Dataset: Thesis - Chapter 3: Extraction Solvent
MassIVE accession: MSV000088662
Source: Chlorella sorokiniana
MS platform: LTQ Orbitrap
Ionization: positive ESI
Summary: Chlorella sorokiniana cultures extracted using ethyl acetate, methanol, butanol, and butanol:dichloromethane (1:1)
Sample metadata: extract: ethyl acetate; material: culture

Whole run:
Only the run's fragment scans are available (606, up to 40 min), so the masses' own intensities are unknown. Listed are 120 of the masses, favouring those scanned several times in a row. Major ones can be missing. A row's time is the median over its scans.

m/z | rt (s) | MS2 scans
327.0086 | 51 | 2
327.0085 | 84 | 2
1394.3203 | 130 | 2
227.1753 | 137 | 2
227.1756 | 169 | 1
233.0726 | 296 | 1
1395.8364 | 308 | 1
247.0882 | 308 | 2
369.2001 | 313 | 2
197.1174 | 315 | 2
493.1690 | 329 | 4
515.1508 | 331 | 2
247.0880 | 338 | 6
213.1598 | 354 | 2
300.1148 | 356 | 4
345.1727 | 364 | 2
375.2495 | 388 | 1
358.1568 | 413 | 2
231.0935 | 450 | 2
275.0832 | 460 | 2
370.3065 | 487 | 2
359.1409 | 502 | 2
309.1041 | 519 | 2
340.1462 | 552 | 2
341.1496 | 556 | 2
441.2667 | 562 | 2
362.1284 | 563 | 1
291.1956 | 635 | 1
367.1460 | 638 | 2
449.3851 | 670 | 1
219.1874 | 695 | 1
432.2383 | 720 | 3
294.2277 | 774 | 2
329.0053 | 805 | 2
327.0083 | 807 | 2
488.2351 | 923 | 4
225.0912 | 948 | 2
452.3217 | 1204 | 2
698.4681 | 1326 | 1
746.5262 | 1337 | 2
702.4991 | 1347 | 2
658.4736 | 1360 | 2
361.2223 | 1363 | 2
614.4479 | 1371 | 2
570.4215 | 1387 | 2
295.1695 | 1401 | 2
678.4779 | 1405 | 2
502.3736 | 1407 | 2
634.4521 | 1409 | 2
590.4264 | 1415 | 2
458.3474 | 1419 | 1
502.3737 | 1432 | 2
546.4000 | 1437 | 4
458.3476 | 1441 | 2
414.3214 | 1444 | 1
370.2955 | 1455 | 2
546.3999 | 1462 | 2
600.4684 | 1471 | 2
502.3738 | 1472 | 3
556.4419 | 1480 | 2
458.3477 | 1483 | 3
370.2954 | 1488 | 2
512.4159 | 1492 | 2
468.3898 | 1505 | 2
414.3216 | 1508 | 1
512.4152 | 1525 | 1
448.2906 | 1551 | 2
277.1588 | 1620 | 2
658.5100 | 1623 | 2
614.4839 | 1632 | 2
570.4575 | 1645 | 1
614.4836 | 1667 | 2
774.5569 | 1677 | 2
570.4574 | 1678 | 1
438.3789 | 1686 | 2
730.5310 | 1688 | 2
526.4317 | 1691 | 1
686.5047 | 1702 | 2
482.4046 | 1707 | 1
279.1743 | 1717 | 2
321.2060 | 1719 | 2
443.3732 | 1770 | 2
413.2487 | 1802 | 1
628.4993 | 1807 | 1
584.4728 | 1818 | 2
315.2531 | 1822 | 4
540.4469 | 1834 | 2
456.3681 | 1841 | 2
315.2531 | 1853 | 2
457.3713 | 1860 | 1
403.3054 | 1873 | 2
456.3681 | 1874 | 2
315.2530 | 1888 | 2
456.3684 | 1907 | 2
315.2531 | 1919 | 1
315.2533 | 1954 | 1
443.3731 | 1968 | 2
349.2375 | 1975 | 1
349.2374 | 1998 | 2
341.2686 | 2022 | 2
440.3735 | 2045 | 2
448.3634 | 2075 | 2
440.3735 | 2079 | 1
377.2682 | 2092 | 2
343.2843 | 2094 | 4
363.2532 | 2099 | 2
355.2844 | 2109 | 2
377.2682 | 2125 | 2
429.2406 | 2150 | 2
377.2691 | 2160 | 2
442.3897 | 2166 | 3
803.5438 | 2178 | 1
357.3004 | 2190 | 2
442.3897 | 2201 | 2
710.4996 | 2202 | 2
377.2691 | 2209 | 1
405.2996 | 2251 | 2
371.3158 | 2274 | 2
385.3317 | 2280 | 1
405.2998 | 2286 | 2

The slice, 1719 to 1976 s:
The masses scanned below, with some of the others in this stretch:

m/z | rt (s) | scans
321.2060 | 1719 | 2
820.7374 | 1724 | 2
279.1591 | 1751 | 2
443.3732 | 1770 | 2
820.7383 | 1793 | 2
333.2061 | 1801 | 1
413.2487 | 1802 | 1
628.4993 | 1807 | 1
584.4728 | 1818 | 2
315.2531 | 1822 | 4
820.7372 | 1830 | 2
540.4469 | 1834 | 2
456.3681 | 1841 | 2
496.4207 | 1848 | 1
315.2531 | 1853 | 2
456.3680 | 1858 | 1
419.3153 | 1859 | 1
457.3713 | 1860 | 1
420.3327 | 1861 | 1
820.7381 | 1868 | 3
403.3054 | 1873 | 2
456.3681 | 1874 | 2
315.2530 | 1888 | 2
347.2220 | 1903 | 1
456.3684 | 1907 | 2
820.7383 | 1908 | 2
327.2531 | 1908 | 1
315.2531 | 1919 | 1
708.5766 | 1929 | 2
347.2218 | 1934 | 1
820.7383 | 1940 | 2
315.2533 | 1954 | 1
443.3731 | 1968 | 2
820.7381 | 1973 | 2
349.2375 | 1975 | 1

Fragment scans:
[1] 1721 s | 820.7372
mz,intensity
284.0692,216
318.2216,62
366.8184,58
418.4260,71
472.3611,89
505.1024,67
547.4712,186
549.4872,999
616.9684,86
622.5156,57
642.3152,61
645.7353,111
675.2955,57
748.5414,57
[M+NH4]+ of TG 48:2, C51H94O6 (rule-based lipid annotation).
Annotated peaks: m/z 318.2216 C23H28N+ | m/z 547.4712 C35H63O4+ | m/z 549.4872 C35H65O4+

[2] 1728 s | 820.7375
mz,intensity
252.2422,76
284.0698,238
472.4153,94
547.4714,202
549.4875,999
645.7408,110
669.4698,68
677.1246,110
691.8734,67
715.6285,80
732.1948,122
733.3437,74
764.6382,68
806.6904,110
Lipid: TG 48:2 (C51H94O6, [M+NH4]+). Only the total of carbons and double bonds is known.
Annotated peaks: m/z 547.4714 C35H63O4+ | m/z 549.4875 C35H65O4+

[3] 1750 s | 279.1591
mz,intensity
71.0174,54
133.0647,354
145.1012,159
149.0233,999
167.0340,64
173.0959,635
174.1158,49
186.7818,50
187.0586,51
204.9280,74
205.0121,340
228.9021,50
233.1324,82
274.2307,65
Best ion formula, uncertain: C16H23O4+. Confidence 0.90.
Annotated peaks: m/z 133.0647 C9H9O+ | m/z 145.1012 C11H13+ | m/z 167.0340 C8H7O4+ | m/z 173.0959 C12H13O+
Chance of each structure for C16H22O4 [M+H]+: Diisobutyl phthalate, CC(C)COC(=O)c1ccccc1C(=O)OCC(C)C: 11% | Octyl hydrogen phthalate, CCCCCCCCOC(=O)c1ccccc1C(=O)O: 4% | none of these: 85%

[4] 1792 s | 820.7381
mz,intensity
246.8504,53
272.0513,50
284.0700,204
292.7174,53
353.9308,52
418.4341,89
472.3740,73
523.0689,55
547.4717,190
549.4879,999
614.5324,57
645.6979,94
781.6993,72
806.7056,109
triacylglycerol; TG 48:2; C51H94O6; [M+NH4]+. Sum composition; the individual chains are not resolved.
Annotated peaks: m/z 547.4717 C35H63O4+ | m/z 549.4879 C35H65O4+

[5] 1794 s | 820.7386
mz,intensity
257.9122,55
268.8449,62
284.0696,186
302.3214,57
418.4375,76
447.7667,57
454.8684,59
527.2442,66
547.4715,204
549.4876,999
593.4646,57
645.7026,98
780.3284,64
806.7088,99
Lipid: TG 48:2 (C51H94O6, [M+NH4]+). Sum composition; the individual chains are not resolved.
Annotated peaks: m/z 547.4715 C35H63O4+ | m/z 549.4876 C35H65O4+

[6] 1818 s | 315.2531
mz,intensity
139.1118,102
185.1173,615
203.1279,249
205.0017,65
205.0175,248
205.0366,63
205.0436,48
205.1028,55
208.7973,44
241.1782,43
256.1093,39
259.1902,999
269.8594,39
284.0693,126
[M+H]+ of C18H34O4; a weak lead is Dibutyl sebacate, CCCCOC(=O)CCCCCCCCC(=O)OCCCC or something close to it. This scan alone may not settle the call. Confidence 0.58.
Annotated peaks: m/z 139.1118 C9H15O+ | m/z 185.1173 C10H17O3+ | m/z 203.1279 C10H19O4+ | m/z 259.1902 C14H27O4+
Chance of each structure for C18H34O4 [M+H]+: Dibutyl sebacate, CCCCOC(=O)CCCCCCCCC(=O)OCCCC: 37% | bis(2-methylpropyl) decanedioate, CC(C)COC(=O)CCCCCCCCC(=O)OCC(C)C: 4% | none of these: 59%

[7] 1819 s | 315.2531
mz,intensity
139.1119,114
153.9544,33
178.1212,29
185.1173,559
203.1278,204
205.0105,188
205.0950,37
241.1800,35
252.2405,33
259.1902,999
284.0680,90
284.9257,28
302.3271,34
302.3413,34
[M+H]+ of C18H34O4; best candidate, uncertain: Dibutyl sebacate, CCCCOC(=O)CCCCCCCCC(=O)OCCCC. Confidence 0.63.
Annotated peaks: m/z 139.1119 C9H15O+ | m/z 185.1173 C10H17O3+ | m/z 203.1278 C10H19O4+ | m/z 259.1902 C14H27O4+
Chance of each structure for C18H34O4 [M+H]+: Dibutyl sebacate, CCCCOC(=O)CCCCCCCCC(=O)OCCCC: 63% | none of these: 37%

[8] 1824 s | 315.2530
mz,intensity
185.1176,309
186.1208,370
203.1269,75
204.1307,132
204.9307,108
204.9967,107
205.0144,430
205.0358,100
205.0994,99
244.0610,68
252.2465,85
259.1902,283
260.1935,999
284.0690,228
Composition C18H35O4+; not identified further. Much of the strong signal is not assigned to this ion.

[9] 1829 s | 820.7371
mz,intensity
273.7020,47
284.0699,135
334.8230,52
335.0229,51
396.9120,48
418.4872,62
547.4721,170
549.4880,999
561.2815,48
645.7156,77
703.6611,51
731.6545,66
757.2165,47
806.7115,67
triacylglycerol; TG 48:2; C51H94O6; [M+NH4]+.
Annotated peaks: m/z 547.4721 C35H63O4+ | m/z 549.4880 C35H65O4+ | m/z 703.6611 C46H87O4+ | m/z 731.6545 C47H87O5+

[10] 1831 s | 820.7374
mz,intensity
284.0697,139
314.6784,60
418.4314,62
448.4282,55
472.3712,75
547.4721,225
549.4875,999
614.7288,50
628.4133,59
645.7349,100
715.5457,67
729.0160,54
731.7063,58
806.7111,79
Lipid: TG 48:2 (C51H94O6, [M+NH4]+). Only the total of carbons and double bonds is known.
Annotated peaks: m/z 547.4721 C35H63O4+ | m/z 549.4875 C35H65O4+

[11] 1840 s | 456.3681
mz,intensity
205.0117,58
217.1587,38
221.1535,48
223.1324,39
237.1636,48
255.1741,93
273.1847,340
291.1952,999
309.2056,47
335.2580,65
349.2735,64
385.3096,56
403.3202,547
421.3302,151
C26H50NO5+; most likely C26H46O5 as [M+NH4]+. No structure assigned. Much of the strong signal is not assigned to this ion.

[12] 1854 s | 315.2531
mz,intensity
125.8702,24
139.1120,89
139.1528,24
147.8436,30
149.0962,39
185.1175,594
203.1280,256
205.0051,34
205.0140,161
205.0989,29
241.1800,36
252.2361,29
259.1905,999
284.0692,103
[M+H]+ of C18H34O4; best candidate, uncertain: Dibutyl sebacate, CCCCOC(=O)CCCCCCCCC(=O)OCCCC. Confidence 0.64.
Annotated peaks: m/z 139.1120 C9H15O+ | m/z 185.1175 C10H17O3+ | m/z 203.1280 C10H19O4+ | m/z 259.1905 C14H27O4+
Chance of each structure for C18H34O4 [M+H]+: Dibutyl sebacate, CCCCOC(=O)CCCCCCCCC(=O)OCCCC: 64% | none of these: 36%

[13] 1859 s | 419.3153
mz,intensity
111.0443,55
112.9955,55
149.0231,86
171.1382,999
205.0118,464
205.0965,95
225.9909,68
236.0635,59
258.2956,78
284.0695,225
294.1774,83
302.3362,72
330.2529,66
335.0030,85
By mass alone: 171.1382 C10H19O2+, 111.0443 C6H7O2+. No formula scored well. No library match.

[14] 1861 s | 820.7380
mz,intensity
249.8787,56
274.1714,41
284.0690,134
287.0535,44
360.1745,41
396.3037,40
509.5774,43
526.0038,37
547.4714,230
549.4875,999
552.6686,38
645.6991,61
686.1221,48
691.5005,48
triacylglycerol; TG 48:2; C51H94O6; [M+NH4]+.
Annotated peaks: m/z 547.4714 C35H63O4+ | m/z 549.4875 C35H65O4+

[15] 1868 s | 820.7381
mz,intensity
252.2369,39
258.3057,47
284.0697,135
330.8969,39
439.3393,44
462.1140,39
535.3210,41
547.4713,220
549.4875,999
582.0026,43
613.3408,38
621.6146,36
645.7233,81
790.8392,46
[M+NH4]+ of TG 48:2, C51H94O6 (rule-based lipid annotation). Sum composition; the individual chains are not resolved.
Annotated peaks: m/z 547.4713 C35H63O4+ | m/z 549.4875 C35H65O4+

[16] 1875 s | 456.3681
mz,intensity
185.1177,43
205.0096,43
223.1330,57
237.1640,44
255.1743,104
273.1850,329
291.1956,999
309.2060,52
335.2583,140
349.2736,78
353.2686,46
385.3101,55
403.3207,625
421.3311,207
C26H50NO5+; most likely C26H46O5 as [M+NH4]+. No structure assigned. Much of the strong signal is not assigned to this ion.

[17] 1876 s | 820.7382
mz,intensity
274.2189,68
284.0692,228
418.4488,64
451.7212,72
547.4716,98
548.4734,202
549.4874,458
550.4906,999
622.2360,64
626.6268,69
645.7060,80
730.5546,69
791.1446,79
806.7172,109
[M+NH4]+ of TG 48:2, C51H94O6 (rule-based lipid annotation).
Annotated peaks: m/z 547.4716 C35H63O4+ | m/z 549.4874 C35H65O4+

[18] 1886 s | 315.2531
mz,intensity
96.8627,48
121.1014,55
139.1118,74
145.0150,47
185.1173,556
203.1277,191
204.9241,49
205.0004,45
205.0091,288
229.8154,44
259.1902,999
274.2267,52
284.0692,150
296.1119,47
[M+H]+ of C18H34O4; best candidate, uncertain: Dibutyl sebacate, CCCCOC(=O)CCCCCCCCC(=O)OCCCC. Confidence 0.52. Likely class: Fatty Acyls. This scan alone may not settle the call.
Annotated peaks: m/z 121.1014 C9H13+ | m/z 139.1118 C9H15O+ | m/z 185.1173 C10H17O3+ | m/z 203.1277 C10H19O4+ | m/z 259.1902 C14H27O4+
Chance of each structure for C18H34O4 [M+H]+: Dibutyl sebacate, CCCCOC(=O)CCCCCCCCC(=O)OCCCC: 52% | CC(C)COC(=O)C(CC(C)C)(C(=O)OCC(C)C)C(C)C: 4% | bis(2-methylpropyl) decanedioate, CC(C)COC(=O)CCCCCCCCC(=O)OCC(C)C: 3% | none of these: 41%

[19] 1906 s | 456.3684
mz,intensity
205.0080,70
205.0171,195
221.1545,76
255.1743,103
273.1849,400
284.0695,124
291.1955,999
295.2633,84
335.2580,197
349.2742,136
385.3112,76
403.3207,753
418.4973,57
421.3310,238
C26H50NO5+; most likely C26H46O5 as [M+NH4]+. No structure assigned. Much of the strong signal is not assigned to this ion.

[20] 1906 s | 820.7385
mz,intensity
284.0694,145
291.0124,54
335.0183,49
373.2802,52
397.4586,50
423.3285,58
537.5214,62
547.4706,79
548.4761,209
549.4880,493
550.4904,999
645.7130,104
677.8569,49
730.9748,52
Lipid: TG 48:2 (C51H94O6, [M+NH4]+).
Annotated peaks: m/z 547.4706 C35H63O4+ | m/z 549.4880 C35H65O4+

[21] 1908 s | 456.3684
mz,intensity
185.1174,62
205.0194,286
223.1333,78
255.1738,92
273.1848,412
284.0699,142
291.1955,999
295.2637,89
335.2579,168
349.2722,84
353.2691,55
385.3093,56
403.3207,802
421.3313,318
C26H50NO5+; most likely C26H46O5 as [M+NH4]+. No structure assigned. Much of the strong signal is not assigned to this ion.

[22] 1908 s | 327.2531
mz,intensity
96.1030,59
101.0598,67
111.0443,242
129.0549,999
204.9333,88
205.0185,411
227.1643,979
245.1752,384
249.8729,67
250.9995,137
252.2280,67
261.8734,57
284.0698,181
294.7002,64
By mass alone: 129.0549 C6H9O3+, 111.0443 C6H7O2+, 101.0598 C5H9O2+. No formula scored well. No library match.

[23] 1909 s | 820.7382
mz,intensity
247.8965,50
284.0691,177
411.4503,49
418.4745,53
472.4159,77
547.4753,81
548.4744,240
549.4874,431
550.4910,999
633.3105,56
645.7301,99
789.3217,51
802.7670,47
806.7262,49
Level 3: TG 48:2 | C51H94O6 | [M+NH4]+. Sum composition; the individual chains are not resolved.
Annotated peaks: m/z 549.4874 C35H65O4+

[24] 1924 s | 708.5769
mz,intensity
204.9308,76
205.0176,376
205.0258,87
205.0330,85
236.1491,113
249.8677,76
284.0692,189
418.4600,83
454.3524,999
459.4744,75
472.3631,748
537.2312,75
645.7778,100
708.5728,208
Best ion formula, uncertain: C42H78NO7+. Confidence 0.57.
Annotated peaks: m/z 236.1491 C10H22NO5+ | m/z 454.3524 C26H48NO5+ | m/z 472.3631 C26H50NO6+ | m/z 708.5728 C42H78NO7+ precursor

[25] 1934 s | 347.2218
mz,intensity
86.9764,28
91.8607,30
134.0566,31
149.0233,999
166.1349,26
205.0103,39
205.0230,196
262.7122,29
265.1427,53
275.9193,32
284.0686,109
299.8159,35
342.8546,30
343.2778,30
Tentative formulas, best first: C21H31O4+, score 0.43. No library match.

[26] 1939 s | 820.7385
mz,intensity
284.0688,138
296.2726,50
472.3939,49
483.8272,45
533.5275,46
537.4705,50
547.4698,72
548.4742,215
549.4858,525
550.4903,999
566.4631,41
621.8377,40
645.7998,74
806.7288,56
Lipid: TG 48:2 (C51H94O6, [M+NH4]+). Sum composition; the individual chains are not resolved.

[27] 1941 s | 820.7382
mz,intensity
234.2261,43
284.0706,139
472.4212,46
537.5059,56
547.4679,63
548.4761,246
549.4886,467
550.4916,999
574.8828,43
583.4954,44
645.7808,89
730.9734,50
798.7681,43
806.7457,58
Composition C51H98NO6+; not identified further.

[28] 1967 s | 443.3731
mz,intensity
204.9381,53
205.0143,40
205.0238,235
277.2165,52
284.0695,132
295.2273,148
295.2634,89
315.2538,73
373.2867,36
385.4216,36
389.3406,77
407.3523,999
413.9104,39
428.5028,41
Neutral losses: 2 H2O to 407.3523. Tentative formulas, best first: C26H51O5+, score 0.44. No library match.

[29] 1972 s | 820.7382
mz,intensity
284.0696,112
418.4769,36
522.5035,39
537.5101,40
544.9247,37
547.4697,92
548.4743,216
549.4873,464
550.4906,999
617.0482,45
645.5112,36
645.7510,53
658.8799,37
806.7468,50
Level 3: TG 48:2 | C51H94O6 | [M+NH4]+. Only the total of carbons and double bonds is known.
Annotated peaks: m/z 549.4873 C35H65O4+

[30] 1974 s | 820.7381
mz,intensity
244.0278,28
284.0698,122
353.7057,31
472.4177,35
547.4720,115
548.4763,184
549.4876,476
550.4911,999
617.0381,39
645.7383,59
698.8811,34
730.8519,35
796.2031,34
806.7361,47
[M+NH4]+ of TG 48:2, C51H94O6 (rule-based lipid annotation). Sum composition; the individual chains are not resolved.
Annotated peaks: m/z 547.4720 C35H63O4+ | m/z 549.4876 C35H65O4+

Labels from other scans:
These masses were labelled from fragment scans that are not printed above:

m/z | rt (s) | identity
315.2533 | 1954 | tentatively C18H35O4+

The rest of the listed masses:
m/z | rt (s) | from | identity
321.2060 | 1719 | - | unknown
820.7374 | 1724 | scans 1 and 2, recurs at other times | TG 48:2, C51H94O6 [M+NH4]+ (perhaps background, or a peak's tail)
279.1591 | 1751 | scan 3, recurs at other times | tentatively C16H23O4+ (perhaps background, or a peak's tail)
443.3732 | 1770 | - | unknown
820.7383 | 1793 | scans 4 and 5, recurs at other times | TG 48:2, C51H94O6 [M+NH4]+ (perhaps background, or a peak's tail)
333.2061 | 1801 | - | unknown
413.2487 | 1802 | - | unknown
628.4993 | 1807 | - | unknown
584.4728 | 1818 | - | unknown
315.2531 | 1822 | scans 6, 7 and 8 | tentatively Dibutyl sebacate or an isomer, C18H34O4 [M+H]+, usually a lab contaminant
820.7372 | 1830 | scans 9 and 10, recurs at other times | TG 48:2, C51H94O6 [M+NH4]+ (perhaps background, or a peak's tail)
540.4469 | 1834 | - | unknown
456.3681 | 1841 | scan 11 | probably C26H46O5 [M+NH4]+ (the spectrum may be mixed)
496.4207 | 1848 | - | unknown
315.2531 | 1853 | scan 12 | tentatively Dibutyl sebacate, C18H34O4 [M+H]+, usually a lab contaminant
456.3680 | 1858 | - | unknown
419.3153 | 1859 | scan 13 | unknown
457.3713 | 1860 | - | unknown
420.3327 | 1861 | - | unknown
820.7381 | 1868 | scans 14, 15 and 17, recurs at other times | TG 48:2, C51H94O6 [M+NH4]+ (perhaps background, or a peak's tail)
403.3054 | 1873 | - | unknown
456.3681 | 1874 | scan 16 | probably C26H46O5 [M+NH4]+ (the spectrum may be mixed)
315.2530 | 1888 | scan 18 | tentatively Dibutyl sebacate, C18H34O4 [M+H]+, usually a lab contaminant
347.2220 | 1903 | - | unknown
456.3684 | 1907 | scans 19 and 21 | probably C26H46O5 [M+NH4]+ (the spectrum may be mixed)
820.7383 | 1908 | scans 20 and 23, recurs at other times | TG 48:2, C51H94O6 [M+NH4]+ (perhaps background, or a peak's tail)
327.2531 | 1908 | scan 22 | unknown
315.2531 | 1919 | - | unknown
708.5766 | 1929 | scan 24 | tentatively C42H78NO7+
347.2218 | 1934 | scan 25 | unknown
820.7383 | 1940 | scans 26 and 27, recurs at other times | TG 48:2, C51H94O6 [M+NH4]+ (perhaps background, or a peak's tail)
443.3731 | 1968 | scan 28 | unknown
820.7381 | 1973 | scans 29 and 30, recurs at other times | TG 48:2, C51H94O6 [M+NH4]+ (perhaps background, or a peak's tail)
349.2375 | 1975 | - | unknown